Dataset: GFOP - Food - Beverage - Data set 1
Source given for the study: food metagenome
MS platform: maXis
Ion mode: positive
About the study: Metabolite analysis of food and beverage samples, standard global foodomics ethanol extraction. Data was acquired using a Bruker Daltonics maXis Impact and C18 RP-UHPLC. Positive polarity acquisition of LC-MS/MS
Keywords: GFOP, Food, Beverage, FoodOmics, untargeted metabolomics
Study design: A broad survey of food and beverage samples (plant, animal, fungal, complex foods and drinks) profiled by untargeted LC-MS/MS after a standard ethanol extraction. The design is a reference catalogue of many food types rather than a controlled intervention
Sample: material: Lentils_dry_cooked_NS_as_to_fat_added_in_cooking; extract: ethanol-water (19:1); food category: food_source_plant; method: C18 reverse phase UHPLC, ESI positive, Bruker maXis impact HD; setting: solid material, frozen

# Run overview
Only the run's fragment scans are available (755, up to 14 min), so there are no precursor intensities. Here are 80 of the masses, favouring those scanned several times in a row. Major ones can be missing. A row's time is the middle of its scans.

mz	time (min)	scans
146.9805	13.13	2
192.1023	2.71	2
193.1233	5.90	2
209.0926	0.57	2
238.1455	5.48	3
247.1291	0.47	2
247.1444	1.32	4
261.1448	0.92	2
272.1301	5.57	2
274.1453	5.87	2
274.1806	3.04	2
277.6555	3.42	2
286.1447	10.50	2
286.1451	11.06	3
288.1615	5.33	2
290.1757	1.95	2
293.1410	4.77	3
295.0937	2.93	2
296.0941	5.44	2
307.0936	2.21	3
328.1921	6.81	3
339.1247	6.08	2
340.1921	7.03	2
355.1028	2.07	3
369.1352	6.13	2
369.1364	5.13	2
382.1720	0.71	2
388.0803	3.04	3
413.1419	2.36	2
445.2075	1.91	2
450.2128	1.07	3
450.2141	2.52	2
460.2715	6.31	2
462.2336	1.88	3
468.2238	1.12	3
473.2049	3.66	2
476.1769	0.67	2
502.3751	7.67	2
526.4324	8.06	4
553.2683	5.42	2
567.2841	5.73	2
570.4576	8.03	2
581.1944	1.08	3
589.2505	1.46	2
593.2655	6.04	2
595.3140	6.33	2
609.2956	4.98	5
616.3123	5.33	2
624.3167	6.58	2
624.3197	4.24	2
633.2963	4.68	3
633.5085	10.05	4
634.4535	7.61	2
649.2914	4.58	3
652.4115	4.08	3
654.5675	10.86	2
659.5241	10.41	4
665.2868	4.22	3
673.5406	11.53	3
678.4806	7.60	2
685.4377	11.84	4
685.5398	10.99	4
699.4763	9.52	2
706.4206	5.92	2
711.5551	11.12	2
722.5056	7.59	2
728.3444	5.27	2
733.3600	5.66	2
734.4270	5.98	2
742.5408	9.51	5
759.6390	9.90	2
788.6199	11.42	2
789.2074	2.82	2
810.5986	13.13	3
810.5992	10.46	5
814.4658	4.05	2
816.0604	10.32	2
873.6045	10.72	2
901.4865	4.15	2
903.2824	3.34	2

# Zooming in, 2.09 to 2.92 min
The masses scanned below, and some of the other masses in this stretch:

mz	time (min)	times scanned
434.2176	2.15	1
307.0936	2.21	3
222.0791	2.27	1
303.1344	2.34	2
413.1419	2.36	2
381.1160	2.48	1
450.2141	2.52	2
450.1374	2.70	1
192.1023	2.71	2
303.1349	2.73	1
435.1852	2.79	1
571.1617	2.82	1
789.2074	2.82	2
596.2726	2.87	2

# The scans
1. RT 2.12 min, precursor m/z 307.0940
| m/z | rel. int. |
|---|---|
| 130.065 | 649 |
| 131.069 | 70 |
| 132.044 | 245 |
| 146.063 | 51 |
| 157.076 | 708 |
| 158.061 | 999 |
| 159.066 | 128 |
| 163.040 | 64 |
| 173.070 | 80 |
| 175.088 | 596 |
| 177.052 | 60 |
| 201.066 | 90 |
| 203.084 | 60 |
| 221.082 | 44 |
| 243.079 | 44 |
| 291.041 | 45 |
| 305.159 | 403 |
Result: Ion C14H15N2O6+, likely [M+H]+ of C14H14N2O6; structure open. This scan alone may not settle the call.
Ranked candidates for C14H14N2O6 [M+H]+:
  O=C(O)CC(=O)NC(CC1C(=O)Nc2ccccc21)C(=O)O (in silico) (0.12)
  not listed (0.88)
Annotated peaks:
  130.065: C9H8N+
  132.044: C8H6NO+
  157.076: C10H9N2+
  158.061: C10H8NO+
  163.040: C9H7O3+
  175.088: C10H11N2O+
  177.052: C5H9N2O5+
  201.066: C11H9N2O2+
  203.084: C11H11N2O2+
  221.082: C12H13O4+
  243.079: C13H11N2O3+

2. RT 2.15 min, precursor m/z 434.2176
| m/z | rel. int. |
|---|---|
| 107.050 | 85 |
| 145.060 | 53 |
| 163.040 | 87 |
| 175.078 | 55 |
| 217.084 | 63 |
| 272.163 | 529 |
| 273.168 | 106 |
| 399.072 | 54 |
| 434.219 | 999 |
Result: Ion formula C23H32NO7+; adduct and structure open.
Annotated peaks:
  107.050: C7H7O+
  163.040: C9H7O3+
  175.078: C11H11O2+
  434.219: C23H32NO7+ (precursor)

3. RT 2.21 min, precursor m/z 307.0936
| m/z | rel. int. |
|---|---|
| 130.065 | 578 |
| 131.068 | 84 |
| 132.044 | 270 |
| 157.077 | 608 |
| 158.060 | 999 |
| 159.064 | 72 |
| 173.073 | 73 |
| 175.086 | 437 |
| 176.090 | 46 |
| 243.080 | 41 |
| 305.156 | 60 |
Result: Ion C14H15N2O6+, likely [M+H]+ of C14H14N2O6; structure open.
Annotated peaks:
  130.065: C9H8N+
  132.044: C8H6NO+
  157.077: C10H9N2+
  158.060: C10H8NO+
  173.073: C10H9N2O+
  175.086: C10H11N2O+
  243.080: C13H11N2O3+

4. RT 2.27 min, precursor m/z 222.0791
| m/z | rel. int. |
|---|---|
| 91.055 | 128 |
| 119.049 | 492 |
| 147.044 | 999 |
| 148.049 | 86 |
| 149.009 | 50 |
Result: Ion formula C11H12NO4+; adduct and structure open.
Annotated peaks:
  91.055: C7H7+
  119.049: C8H7O+
  147.044: C9H7O2+

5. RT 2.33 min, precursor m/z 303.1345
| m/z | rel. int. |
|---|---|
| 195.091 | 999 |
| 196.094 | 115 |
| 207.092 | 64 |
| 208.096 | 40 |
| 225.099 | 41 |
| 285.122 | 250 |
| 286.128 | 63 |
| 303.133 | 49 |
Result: Tentatively Aspergillspin B, OCC(O)C(O)CC(O)c1nccc2c1[nH]c1ccccc12 (C16H18N2O4, [M+H]+).
Ranked candidates for C16H18N2O4 [M+H]+:
  Aspergillspin B, OCC(O)C(O)CC(O)c1nccc2c1[nH]c1ccccc12 (0.63)
  not listed (0.37)
Annotated peaks:
  195.091: C13H11N2+
  207.092: C14H11N2+
  208.096: C11H14NO3+
  285.122: C16H17N2O3+
  303.133: C16H19N2O4+ (precursor)

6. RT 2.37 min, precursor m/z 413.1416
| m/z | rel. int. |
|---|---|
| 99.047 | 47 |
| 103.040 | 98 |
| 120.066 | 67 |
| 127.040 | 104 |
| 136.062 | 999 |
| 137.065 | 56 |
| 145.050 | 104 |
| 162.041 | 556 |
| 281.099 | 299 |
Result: Level 3: C15H20N6O8 | [M+H]+ | N6-Threonylcarbamoyladenosine or isomer | CC(O)C(NC(=O)Nc1ncnc2c1ncn2C1OC(CO)C(O)C1O)C(=O)O.
Annotated peaks:
  120.066: C4H10NO3+

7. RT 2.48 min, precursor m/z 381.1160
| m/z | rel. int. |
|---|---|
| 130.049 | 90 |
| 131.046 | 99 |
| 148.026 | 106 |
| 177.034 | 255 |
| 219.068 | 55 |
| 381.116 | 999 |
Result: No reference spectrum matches. Ranked ion formulas (unconfirmed): C13H21N2O11+, score 0.36.

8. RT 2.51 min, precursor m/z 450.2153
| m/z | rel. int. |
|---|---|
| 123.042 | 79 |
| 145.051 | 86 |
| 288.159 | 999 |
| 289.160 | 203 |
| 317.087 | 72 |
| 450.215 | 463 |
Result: Ion C23H32NO8+, likely [M+H]+ of C23H31NO8; structure open.
Annotated peaks:
  145.051: C6H9O4+
  288.159: C17H22NO3+
  450.215: C23H32NO8+ (precursor)

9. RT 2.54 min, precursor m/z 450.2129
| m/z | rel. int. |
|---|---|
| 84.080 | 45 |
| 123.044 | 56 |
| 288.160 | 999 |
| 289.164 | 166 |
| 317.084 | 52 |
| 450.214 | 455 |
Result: Ion C23H32NO8+, likely [M+H]+ of C23H31NO8; structure open.
Annotated peaks:
  84.080: C5H10N+
  123.044: C7H7O2+
  288.160: C17H22NO3+
  450.214: C23H32NO8+ (precursor)

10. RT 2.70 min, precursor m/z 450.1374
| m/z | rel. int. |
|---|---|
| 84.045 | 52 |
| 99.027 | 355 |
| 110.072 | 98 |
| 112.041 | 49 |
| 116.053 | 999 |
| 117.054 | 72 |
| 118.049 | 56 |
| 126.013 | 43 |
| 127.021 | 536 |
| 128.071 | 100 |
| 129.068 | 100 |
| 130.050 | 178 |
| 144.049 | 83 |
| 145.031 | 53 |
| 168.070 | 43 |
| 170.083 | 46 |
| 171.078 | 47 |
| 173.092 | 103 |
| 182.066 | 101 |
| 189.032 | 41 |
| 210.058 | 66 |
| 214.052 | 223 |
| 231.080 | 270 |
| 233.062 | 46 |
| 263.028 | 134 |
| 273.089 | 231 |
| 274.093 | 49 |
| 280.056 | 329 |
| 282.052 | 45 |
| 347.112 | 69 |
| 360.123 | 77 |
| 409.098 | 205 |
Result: [M+H]+ of C17H27N3O7S2; a weak lead is CC=CSCC(NC(=O)CCC(N)C(=O)O)C(=O)NC(CS(=O)C=CC)C(=O)O or something close to it. Class: Carboxylic acids and derivatives.
Annotated peaks:
  84.045: C4H6NO+
  99.027: C5H7S+
  110.072: C5H8N3+
  112.041: C5H6NO2+
  116.053: C5H10NS+
  118.049: C4H8NO3+
  126.013: C4H4N3S+
  127.021: C6H7OS+
  128.071: C6H10NO2+
  129.068: C5H9N2O2+
  130.050: C5H8NO3+
  144.049: C6H10NOS+
  145.031: C6H9O2S+
  168.070: C5H14NO3S+
  170.083: C8H12NO3+
  171.078: C7H11N2O3+
  173.092: C7H13N2O3+
  210.058: C10H12NO2S+
  263.028: C6H15O7S2+
  347.112: C14H23N2O4S2+
  360.123: C14H22N3O6S+

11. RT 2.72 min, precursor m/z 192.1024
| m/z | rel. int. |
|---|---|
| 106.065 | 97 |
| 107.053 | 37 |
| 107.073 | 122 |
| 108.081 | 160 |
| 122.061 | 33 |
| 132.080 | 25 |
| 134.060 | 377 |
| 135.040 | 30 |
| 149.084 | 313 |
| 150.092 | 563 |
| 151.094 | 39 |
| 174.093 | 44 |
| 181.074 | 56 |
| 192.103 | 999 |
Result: Ion formula C11H14NO2+; adduct and structure open.
Annotated peaks:
  106.065: C7H8N+
  108.081: C7H10N+
  122.061: C7H8NO+
  132.080: C9H10N+
  134.060: C8H8NO+
  150.092: C9H12NO+
  174.093: C11H12NO+
  192.103: C11H14NO2+ (precursor)

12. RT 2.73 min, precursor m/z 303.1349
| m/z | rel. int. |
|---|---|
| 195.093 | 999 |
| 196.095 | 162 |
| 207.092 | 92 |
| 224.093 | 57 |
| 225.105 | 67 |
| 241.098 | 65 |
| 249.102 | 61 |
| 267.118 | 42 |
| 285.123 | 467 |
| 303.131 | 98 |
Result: Tentatively Aspergillspin B, OCC(O)C(O)CC(O)c1nccc2c1[nH]c1ccccc12 (C16H18N2O4, [M+H]+).
Ranked candidates for C16H18N2O4 [M+H]+:
  Aspergillspin B, OCC(O)C(O)CC(O)c1nccc2c1[nH]c1ccccc12 (0.62)
  not listed (0.38)
Annotated peaks:
  195.093: C13H11N2+
  207.092: C14H11N2+
  224.093: C11H14NO4+
  225.105: C14H13N2O+
  241.098: C14H13N2O2+
  249.102: C16H13N2O+
  285.123: C16H17N2O3+

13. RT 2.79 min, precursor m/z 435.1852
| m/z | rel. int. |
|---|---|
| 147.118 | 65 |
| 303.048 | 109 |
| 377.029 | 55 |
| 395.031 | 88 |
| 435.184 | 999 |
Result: Ion formula C17H32NaO11+; adduct and structure open. Another ion of the same compound would help confirm this.

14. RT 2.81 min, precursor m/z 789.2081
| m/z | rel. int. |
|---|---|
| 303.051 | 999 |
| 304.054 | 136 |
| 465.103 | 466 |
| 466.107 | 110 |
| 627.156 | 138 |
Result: Ion formula C33H41O22+; adduct and structure open.
Annotated peaks:
  303.051: C15H11O7+
  465.103: C21H21O12+
  627.156: C27H31O17+

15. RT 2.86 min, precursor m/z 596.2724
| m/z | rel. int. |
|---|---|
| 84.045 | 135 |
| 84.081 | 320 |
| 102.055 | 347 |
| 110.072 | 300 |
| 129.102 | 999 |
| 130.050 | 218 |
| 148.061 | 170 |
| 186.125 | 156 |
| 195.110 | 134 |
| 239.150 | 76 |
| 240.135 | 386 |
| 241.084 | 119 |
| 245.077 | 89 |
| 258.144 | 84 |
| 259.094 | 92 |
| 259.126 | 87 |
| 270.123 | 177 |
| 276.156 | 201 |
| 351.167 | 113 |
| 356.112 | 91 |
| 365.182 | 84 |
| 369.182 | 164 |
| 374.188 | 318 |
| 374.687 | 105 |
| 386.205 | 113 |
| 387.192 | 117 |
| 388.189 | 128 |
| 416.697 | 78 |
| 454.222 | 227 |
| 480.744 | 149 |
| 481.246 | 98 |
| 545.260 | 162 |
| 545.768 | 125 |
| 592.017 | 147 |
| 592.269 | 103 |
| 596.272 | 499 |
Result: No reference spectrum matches. No formula scored well. Small ions: 102.055 C4H8NO2+, 84.081 C5H10N+. Possible markers: 84.081 (lysine or pipecolate immonium).

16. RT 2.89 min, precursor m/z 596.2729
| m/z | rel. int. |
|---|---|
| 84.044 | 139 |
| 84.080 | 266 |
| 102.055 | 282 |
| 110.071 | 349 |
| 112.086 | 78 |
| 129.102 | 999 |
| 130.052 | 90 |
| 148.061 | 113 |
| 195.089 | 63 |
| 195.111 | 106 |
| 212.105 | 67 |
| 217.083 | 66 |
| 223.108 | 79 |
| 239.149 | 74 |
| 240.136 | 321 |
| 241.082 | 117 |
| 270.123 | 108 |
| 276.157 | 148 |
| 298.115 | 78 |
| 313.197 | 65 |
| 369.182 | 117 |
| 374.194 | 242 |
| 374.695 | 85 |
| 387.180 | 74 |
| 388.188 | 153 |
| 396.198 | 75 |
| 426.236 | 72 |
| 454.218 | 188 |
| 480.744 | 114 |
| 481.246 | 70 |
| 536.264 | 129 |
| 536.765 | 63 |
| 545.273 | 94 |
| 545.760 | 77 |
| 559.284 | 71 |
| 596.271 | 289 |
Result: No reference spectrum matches. No formula scored well. Small ions: 102.055 C4H8NO2+, 84.080 C5H10N+. Possible markers: 84.080 (lysine or pipecolate immonium).

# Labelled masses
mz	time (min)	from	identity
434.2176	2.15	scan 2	C23H32NO7+
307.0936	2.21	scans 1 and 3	probably C14H14N2O6 [M+H]+
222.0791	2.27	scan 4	C11H12NO4+
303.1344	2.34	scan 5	tentatively Aspergillspin B, C16H18N2O4 [M+H]+
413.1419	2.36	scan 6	tentatively N6-Threonylcarbamoyladenosine or an isomer, C15H20N6O8 [M+H]+
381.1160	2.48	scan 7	unassigned
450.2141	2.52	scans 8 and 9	probably C23H31NO8 [M+H]+
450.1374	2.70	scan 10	tentatively CC=CSCC(NC(=O)CCC(N)C(=O)O)C(=O)NC(CS(=O)C=CC)C(=O)O or an isomer, C17H27N3O7S2 [M+H]+
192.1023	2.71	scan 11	C11H14NO2+
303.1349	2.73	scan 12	tentatively Aspergillspin B, C16H18N2O4 [M+H]+
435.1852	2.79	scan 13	probably C17H32NaO11+
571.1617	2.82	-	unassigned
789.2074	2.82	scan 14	C33H41O22+
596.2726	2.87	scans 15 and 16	unassigned